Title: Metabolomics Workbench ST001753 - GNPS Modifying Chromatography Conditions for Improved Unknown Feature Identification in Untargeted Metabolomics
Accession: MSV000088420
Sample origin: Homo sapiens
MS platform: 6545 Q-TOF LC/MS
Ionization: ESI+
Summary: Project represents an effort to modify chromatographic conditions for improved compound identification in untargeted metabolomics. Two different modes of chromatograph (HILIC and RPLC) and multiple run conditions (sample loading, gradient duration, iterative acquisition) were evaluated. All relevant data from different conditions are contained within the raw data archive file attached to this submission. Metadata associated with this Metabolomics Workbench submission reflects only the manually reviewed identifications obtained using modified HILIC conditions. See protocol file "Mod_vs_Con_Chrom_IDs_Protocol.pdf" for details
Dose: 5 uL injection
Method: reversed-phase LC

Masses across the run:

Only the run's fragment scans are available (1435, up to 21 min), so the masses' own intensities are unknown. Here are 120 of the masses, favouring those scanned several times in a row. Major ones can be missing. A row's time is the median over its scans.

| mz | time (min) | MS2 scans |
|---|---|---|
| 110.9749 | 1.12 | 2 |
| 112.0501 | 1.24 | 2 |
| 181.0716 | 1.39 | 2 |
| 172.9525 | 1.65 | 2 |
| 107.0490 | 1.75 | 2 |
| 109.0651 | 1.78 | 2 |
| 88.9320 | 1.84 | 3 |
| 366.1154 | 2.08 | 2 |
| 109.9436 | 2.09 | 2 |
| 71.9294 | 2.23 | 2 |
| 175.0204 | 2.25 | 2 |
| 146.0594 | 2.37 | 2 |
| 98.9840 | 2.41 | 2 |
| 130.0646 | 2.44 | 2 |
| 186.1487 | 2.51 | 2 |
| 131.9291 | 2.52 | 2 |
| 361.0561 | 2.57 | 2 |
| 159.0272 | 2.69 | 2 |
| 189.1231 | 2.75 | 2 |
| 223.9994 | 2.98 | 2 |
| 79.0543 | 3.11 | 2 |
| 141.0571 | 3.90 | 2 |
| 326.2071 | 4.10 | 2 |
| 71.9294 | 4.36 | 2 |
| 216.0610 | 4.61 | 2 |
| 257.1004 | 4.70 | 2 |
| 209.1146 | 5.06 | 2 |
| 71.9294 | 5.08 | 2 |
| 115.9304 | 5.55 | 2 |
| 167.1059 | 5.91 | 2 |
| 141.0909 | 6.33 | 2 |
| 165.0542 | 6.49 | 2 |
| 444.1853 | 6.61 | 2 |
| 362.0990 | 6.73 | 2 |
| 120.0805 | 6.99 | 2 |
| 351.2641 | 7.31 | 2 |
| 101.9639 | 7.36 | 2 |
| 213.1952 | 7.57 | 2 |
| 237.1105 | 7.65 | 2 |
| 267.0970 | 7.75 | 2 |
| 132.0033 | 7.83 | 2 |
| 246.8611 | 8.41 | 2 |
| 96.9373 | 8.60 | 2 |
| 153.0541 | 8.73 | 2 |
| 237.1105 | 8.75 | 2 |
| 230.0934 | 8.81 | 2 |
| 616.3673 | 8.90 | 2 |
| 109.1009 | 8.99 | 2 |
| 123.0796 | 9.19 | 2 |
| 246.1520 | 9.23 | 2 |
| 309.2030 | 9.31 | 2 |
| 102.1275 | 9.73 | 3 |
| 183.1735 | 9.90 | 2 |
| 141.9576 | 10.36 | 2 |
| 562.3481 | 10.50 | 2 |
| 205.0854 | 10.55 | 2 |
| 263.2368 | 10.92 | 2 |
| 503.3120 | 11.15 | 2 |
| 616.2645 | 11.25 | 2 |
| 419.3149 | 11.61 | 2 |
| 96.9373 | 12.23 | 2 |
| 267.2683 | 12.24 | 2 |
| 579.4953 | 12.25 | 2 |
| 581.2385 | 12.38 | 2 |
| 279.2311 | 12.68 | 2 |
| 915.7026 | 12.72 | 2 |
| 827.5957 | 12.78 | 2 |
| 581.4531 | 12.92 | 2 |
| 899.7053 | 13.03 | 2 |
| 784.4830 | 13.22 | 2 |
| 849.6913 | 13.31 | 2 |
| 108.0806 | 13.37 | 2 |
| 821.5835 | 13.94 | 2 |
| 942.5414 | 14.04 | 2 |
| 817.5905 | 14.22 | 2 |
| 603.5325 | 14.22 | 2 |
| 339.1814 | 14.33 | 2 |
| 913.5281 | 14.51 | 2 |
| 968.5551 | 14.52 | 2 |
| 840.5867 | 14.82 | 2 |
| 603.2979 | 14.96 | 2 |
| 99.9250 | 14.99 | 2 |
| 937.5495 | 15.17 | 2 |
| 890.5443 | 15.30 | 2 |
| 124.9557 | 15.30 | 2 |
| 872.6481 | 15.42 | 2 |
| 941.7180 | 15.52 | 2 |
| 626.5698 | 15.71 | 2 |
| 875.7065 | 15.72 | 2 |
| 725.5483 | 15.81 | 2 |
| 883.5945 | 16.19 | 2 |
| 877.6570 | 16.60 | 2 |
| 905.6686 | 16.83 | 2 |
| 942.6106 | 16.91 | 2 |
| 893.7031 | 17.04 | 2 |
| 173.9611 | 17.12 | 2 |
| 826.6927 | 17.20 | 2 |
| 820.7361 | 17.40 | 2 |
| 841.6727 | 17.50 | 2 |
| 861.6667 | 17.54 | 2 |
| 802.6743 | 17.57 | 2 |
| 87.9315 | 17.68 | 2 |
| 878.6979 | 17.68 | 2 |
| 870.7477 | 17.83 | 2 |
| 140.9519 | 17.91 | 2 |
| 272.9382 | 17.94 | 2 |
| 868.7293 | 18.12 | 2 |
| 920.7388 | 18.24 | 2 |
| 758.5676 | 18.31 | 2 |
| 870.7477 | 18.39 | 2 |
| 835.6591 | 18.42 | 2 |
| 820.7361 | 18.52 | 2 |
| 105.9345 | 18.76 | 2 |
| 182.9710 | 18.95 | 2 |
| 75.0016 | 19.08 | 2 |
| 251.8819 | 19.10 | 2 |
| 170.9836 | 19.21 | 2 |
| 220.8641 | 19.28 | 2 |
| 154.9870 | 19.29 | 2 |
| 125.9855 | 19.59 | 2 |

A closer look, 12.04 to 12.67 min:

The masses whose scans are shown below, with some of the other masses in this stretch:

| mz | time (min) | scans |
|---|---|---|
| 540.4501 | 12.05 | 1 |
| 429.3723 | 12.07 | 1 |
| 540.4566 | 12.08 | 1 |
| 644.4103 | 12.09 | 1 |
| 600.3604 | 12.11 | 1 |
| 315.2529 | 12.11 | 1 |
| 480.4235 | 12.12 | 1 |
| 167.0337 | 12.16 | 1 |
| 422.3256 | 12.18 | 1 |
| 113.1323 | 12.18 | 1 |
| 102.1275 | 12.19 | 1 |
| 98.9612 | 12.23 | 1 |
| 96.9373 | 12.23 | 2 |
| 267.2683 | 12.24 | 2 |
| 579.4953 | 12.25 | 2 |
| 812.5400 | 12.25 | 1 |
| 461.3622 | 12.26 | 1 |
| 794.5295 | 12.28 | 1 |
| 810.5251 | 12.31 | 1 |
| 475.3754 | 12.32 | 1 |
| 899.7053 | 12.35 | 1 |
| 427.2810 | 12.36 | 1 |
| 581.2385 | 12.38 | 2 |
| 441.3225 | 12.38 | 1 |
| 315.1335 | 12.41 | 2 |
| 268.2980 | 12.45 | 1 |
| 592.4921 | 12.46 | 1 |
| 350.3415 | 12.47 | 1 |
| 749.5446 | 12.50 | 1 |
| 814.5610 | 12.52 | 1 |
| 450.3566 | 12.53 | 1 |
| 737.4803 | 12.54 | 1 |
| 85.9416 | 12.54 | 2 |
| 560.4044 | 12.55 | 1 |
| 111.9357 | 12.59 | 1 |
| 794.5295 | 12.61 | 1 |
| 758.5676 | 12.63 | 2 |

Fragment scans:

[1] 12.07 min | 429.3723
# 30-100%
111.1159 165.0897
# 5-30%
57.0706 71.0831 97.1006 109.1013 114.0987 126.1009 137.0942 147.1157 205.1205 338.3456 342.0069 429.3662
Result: Ion formula C29H49O2+; adduct and structure open.
Annotated peaks: m/z 205.1205 C13H17O2+; m/z 165.0897 C10H13O2+; m/z 147.1157 C11H15+; m/z 111.1159 C8H15+; m/z 109.1013 C8H13+; m/z 97.1006 C7H13+; m/z 57.0706 C4H9+

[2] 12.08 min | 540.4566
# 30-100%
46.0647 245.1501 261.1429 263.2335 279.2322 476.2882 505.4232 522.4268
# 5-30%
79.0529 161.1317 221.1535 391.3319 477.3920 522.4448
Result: Mass differences fit H2O to 522.4448. By mass alone: 46.0647 C2H8N+. No confident formula. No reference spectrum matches.

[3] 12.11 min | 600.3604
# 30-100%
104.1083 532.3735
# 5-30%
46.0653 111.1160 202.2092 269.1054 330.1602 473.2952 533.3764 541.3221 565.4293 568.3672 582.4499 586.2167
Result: By mass alone: 111.1160 C8H15+, 46.0653 C2H8N+. No confident formula. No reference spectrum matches.

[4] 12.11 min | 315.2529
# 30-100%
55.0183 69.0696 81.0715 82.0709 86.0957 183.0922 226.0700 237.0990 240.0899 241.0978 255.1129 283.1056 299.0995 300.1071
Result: By mass alone: 86.0957 C5H12N+, 69.0696 C5H9+, 55.0183 C3H3O+. Possible markers: 86.0957 (leucine or isoleucine immonium). No confident formula. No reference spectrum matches.

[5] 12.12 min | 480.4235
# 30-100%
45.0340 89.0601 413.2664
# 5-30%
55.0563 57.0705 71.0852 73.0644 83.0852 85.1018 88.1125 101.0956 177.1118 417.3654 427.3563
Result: By mass alone: 89.0601 C4H9O2+, 88.1125 C5H14N+, 85.1018 C6H13+, 83.0852 C6H11+, 71.0852 C5H11+, 57.0705 C4H9+, 45.0340 C2H5O+. Possible markers: 89.0601 (polyethylene glycol unit). No confident formula. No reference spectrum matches.

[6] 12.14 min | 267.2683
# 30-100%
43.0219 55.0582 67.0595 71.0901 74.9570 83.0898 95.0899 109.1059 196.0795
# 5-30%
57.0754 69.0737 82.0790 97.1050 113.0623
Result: Ion formula C18H35O+; adduct and structure open. Some main peaks are unassigned, so the spectrum may be mixed.

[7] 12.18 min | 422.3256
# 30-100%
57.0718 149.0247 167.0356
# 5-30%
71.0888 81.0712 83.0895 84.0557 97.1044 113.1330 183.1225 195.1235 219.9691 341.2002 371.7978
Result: Ion formula C25H44NO4+; adduct and structure open.

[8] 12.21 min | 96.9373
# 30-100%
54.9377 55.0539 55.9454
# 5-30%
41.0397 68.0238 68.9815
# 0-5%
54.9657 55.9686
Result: Reads as inorganic or metal-containing ion.

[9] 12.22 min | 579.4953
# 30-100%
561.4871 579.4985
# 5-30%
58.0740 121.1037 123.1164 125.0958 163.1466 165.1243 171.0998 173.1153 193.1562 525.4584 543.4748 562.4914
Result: Mass differences fit 2 H2O to 543.4748. By mass alone: 123.1164 C9H15+. No confident formula. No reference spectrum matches.

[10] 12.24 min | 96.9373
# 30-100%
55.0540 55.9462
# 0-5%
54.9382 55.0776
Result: Reads as inorganic or metal-containing ion. A better scan would help confirm this.

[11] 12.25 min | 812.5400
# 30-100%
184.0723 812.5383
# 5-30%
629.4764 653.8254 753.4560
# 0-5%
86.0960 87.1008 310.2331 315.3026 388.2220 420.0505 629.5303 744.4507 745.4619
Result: By mass alone: 86.0960 C5H12N+. No confident formula. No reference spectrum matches.

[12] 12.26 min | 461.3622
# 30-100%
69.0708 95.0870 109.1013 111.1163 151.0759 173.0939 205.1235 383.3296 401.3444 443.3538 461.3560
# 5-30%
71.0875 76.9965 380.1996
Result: By mass alone: 111.1163 C8H15+, 109.1013 C8H13+, 69.0708 C5H9+. No confident formula. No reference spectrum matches.

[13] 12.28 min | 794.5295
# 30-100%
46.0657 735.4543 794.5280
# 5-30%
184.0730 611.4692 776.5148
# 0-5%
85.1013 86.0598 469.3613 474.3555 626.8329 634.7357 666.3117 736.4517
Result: Mass differences fit H2O to 776.5148, C3H9N to 735.4543. By mass alone: 86.0598 C4H8NO+, 85.1013 C6H13+, 46.0657 C2H8N+. No confident formula. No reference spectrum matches.

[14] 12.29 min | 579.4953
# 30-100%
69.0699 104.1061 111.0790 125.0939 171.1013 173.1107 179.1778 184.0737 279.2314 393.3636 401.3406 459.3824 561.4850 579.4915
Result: Mass differences fit H2O to 561.4850. By mass alone: 104.1061 C5H14NO+, 69.0699 C5H9+. Possible markers: 104.1061 (choline). No confident formula. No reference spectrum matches.

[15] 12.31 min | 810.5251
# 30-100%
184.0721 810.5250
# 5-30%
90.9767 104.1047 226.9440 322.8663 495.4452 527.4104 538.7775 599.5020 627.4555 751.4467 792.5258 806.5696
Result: Tentative composition C44H77NO10P+.

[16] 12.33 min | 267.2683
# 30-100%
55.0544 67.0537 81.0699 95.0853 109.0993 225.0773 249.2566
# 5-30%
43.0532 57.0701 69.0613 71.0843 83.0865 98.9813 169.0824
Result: Tentative composition C18H35O+.
Annotated peaks: m/z 249.2566 C18H33+; m/z 95.0853 C7H11+; m/z 83.0865 C6H11+; m/z 81.0699 C6H9+; m/z 71.0843 C5H11+; m/z 67.0537 C5H7+; m/z 57.0701 C4H9+; m/z 55.0544 C4H7+; m/z 43.0532 C3H7+

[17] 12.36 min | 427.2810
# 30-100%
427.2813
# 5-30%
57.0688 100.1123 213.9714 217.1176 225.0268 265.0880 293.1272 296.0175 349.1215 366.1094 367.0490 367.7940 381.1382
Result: By mass alone: 100.1123 C6H14N+, 57.0688 C4H9+. No confident formula. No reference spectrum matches.

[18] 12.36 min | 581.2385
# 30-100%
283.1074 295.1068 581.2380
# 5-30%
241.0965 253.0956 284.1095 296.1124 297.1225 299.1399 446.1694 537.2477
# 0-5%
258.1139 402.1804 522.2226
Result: Ion C33H33N4O6+, likely [M+H]+ of C33H32N4O6; structure open.
Annotated peaks: m/z 581.2380 C33H33N4O6+ (precursor); m/z 537.2477 C32H33N4O4+; m/z 446.1694 C25H24N3O5+; m/z 299.1399 C17H19N2O3+; m/z 297.1225 C17H17N2O3+; m/z 295.1068 C17H15N2O3+; m/z 283.1074 C16H15N2O3+; m/z 258.1139 C15H16NO3+; m/z 253.0956 C15H13N2O2+; m/z 241.0965 C14H13N2O2+
Possible structures for C33H32N4O6 [M+H]+ (probability): C#CC1=C(C)C(=O)NC1=Cc1[nH]c(C=C2N=C(C=C3NC(=O)C(C=C)=C3C)C(C)=C2CCC(=O)O)c(CCC(=O)O)c1C (in silico): 0.07; C=CC1=C(C)C(=Cc2[nH]c(C=C3NC(=O)C(C=CC(=O)O)=C3C)c(C)c2C=C)N=C1C=C1NC(=O)C(CCC(=O)O)=C1C (in silico): 0.03; not listed: 0.90

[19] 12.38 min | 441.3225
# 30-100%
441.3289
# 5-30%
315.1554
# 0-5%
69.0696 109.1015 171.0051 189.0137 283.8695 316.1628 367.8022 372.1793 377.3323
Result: By mass alone: 109.1015 C8H13+, 69.0696 C5H9+. No confident formula. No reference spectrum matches.

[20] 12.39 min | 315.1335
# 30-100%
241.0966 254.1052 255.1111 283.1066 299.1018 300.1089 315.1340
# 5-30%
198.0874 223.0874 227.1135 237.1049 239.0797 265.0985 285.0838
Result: Ion C17H19N2O4+, likely [M+H]+ of C17H18N2O4; structure open.
Annotated peaks: m/z 315.1340 C17H19N2O4+ (precursor); m/z 300.1089 C16H16N2O4+•; m/z 299.1018 C16H15N2O4+; m/z 283.1066 C16H15N2O3+; m/z 265.0985 C16H13N2O2+; m/z 255.1111 C15H15N2O2+; m/z 254.1052 C15H14N2O2+•; m/z 241.0966 C14H13N2O2+; m/z 239.0797 C14H11N2O2+; m/z 223.0874 C14H11N2O+; m/z 198.0874 C10H14O4+•
Possible structures for C17H18N2O4 [M+H]+ (probability): DMCM, CCc1c(C(=O)OC)ncc2[nH]c3cc(OC)c(OC)cc3c12: 0.29; C=CC1=C(C)C(=Cc2[nH]c(C=O)c(CCC(=O)O)c2C)NC1=O: 0.03; not listed: 0.68

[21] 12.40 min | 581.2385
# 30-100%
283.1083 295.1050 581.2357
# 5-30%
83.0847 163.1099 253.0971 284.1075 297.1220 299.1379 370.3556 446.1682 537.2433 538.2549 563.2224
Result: Tentative composition C33H33N4O6+. A better scan would help confirm this.
Annotated peaks: m/z 581.2357 C33H33N4O6+ (precursor); m/z 446.1682 C25H24N3O5+; m/z 299.1379 C17H19N2O3+; m/z 297.1220 C17H17N2O3+; m/z 284.1075 C20H14NO+; m/z 283.1083 C16H15N2O3+; m/z 253.0971 C15H13N2O2+; m/z 83.0847 C6H11+

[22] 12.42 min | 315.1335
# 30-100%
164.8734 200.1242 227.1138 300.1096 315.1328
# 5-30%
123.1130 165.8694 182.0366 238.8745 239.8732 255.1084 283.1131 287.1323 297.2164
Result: Tentative composition C17H19N2O4+. Some main peaks are unassigned, so the spectrum may be mixed.

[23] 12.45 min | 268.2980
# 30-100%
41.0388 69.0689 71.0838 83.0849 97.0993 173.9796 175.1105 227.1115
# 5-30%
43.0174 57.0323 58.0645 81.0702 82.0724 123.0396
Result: By mass alone: 83.0849 C6H11+, 69.0689 C5H9+, 58.0645 C3H8N+, 57.0323 C3H5O+, 43.0174 C2H3O+, 41.0388 C3H5+. No confident formula. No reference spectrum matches.

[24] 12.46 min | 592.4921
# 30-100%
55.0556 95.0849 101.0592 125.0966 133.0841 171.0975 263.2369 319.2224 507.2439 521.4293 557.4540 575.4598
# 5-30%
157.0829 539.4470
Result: Mass differences fit H2O + NH3 to 557.4540. By mass alone: 125.0966 C8H13O+, 95.0849 C7H11+. No confident formula. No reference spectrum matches.

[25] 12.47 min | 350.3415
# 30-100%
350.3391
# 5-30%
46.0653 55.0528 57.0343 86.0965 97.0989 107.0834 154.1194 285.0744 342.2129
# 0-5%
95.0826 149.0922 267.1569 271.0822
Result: By mass alone: 86.0965 C5H12N+, 57.0343 C3H5O+, 46.0653 C2H8N+. Possible markers: 86.0965 (leucine or isoleucine immonium). No confident formula. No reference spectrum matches.

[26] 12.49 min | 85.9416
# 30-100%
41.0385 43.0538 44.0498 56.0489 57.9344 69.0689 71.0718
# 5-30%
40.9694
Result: No confident formula. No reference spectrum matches.

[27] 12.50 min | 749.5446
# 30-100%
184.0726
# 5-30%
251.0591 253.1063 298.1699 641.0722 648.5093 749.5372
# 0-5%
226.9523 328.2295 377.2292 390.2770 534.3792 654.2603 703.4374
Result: Probably PS O-33:2, C39H74NO9P, as [M+NH4]+.
Annotated peaks: m/z 749.5372 C39H78N2O9P+ (precursor); m/z 253.1063 C13H17O5+; m/z 184.0726 C5H15NO4P+

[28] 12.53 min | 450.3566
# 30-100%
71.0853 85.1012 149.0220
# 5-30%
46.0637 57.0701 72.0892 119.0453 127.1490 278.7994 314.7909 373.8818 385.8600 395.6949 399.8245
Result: Ion C27H48NO4+, likely [M+NH4]+ of C27H44O4; structure open.
Annotated peaks: m/z 149.0220 C8H5O3+; m/z 127.1490 C9H19+; m/z 85.1012 C6H13+; m/z 71.0853 C5H11+; m/z 57.0701 C4H9+
Possible structures for C27H44O4 [M+NH4]+ (probability): CC(C)CCCCCCCOC(=O)c1ccccc1C(=O)OCCCCCCC(C)C: 0.11; not listed: 0.89

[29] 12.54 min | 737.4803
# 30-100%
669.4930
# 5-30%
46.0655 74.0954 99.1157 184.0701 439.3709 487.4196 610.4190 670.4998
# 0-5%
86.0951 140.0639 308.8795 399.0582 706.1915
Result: By mass alone: 99.1157 C7H15+, 74.0954 C4H12N+, 46.0655 C2H8N+. No confident formula. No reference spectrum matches.

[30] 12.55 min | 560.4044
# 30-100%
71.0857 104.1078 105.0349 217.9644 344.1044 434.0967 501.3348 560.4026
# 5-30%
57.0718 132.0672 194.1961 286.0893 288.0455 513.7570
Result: By mass alone: 104.1078 C5H14NO+, 71.0857 C5H11+. Possible markers: 104.1078 (choline). No confident formula. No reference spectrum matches.

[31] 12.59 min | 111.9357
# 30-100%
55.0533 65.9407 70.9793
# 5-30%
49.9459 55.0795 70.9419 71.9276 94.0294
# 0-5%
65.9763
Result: No confident formula. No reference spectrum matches.

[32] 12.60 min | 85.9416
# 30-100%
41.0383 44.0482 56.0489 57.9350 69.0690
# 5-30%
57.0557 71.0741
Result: No confident formula. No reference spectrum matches.

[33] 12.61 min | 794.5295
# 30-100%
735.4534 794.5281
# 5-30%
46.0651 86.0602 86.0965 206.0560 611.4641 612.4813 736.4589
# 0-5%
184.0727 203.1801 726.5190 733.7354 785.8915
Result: Ion C42H78NNaO9P+, likely [M+Na]+ of C42H78NO9P; structure open.
Annotated peaks: m/z 794.5281 C42H78NNaO9P+ (precursor); m/z 735.4534 C39H69NaO9P+; m/z 203.1801 C15H23+; m/z 86.0965 C5H12N+; m/z 86.0602 C4H8NO+; m/z 46.0651 C2H8N+

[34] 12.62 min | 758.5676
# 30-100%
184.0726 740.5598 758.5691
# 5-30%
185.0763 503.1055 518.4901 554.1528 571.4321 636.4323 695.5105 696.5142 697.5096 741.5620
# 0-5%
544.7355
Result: [M+H]+ of PC 34:2, C42H80NO8P (rule-based lipid annotation). Sum composition; the individual chains are not resolved.
Annotated peaks: m/z 758.5691 C42H81NO8P+ (precursor); m/z 740.5598 C42H79NO7P+; m/z 571.4321 C29H64O8P+; m/z 518.4901 C34H64NO2+; m/z 184.0726 C5H15NO4P+

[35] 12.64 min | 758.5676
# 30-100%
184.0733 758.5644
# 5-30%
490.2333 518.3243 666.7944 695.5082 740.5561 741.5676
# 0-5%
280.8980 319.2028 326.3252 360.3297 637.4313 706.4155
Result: [M+H]+ of PC 34:2, C42H80NO8P (rule-based lipid annotation).
Annotated peaks: m/z 758.5644 C42H81NO8P+ (precursor); m/z 740.5561 C42H79NO7P+; m/z 518.3243 C26H49NO7P+; m/z 184.0733 C5H15NO4P+

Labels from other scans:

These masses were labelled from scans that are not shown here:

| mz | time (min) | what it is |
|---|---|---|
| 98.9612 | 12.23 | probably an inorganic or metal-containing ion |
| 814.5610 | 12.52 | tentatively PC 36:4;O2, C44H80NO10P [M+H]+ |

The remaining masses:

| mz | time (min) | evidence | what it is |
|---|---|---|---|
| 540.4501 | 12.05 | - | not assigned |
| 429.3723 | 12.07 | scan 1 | C29H49O2+ |
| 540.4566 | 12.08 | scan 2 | not assigned |
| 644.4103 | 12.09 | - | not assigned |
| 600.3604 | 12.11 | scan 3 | not assigned |
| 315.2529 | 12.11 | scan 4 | not assigned |
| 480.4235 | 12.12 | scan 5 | not assigned |
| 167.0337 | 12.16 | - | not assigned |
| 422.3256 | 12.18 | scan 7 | probably C25H44NO4+ |
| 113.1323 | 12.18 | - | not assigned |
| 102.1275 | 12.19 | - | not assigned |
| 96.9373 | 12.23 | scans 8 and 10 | probably an inorganic or metal-containing ion |
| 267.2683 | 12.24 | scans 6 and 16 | probably C18H35O+ (the spectrum may be mixed) |
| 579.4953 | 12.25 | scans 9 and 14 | not assigned |
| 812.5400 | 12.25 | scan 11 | not assigned |
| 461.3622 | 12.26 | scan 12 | not assigned |
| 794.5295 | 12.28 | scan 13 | not assigned |
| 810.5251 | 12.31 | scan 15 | tentatively C44H77NO10P+ |
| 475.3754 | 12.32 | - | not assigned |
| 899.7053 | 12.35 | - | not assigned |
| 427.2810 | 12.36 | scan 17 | not assigned |
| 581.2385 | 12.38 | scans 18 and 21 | probably C33H32N4O6 [M+H]+ |
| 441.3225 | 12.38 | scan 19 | not assigned |
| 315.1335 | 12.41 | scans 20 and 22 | probably C17H18N2O4 [M+H]+ |
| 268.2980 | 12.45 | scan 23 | not assigned |
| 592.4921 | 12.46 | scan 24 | not assigned |
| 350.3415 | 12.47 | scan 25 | not assigned |
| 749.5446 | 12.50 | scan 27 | likely PS O-33:2, C39H74NO9P [M+NH4]+ |
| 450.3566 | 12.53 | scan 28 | probably C27H44O4 [M+NH4]+ |
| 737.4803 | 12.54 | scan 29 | not assigned |
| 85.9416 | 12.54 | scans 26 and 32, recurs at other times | not assigned (perhaps background, or a peak's tail) |
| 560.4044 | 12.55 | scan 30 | not assigned |
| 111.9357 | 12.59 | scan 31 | not assigned |
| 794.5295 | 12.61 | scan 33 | probably C42H78NO9P [M+Na]+ |
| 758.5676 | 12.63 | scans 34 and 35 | PC 34:2, C42H80NO8P [M+H]+ |